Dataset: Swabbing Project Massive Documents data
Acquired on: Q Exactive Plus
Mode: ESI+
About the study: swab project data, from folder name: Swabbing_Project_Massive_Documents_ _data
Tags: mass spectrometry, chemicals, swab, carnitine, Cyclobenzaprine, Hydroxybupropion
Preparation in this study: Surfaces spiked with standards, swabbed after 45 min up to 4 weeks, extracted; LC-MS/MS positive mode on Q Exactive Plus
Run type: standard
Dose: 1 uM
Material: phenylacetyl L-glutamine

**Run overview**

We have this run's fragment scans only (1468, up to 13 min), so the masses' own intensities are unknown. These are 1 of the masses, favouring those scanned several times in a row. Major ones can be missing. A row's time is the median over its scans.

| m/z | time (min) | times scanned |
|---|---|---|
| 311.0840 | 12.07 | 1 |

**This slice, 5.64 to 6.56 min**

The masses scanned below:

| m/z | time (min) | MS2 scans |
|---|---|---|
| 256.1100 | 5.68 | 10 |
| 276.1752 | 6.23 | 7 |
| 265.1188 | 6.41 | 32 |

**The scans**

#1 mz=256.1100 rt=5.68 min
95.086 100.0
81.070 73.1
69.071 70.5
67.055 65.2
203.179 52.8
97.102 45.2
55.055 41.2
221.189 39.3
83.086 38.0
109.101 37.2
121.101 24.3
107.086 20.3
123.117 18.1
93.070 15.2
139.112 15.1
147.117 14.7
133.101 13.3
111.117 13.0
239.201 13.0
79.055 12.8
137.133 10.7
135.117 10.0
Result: Best ion formula, uncertain: C13H19ClNO2+. This spectrum alone may not be enough to confirm it. Confidence 0.55.

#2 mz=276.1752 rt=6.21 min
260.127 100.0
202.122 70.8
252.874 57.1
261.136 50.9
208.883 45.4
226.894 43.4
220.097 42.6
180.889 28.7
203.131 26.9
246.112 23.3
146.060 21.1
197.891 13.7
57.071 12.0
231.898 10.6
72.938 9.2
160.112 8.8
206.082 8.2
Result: Composition C20H22N+; not identified further. A better scan would help confirm this.

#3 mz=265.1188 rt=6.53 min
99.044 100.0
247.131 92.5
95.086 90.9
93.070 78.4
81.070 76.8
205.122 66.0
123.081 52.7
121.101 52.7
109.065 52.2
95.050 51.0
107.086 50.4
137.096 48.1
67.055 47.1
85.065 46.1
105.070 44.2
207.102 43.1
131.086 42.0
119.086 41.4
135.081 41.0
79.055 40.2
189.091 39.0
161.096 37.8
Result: Composition C13H17N2O4+; not identified further. A better scan would help confirm this. Confidence 0.94.

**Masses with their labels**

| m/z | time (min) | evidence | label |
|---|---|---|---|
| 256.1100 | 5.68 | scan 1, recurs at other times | tentatively C13H19ClNO2+ (perhaps background, or a peak's tail) |
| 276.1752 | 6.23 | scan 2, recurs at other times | probably C20H22N+ (perhaps background, or a peak's tail) |
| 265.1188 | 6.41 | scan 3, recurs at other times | probably C13H17N2O4+ (perhaps background, or a peak's tail) |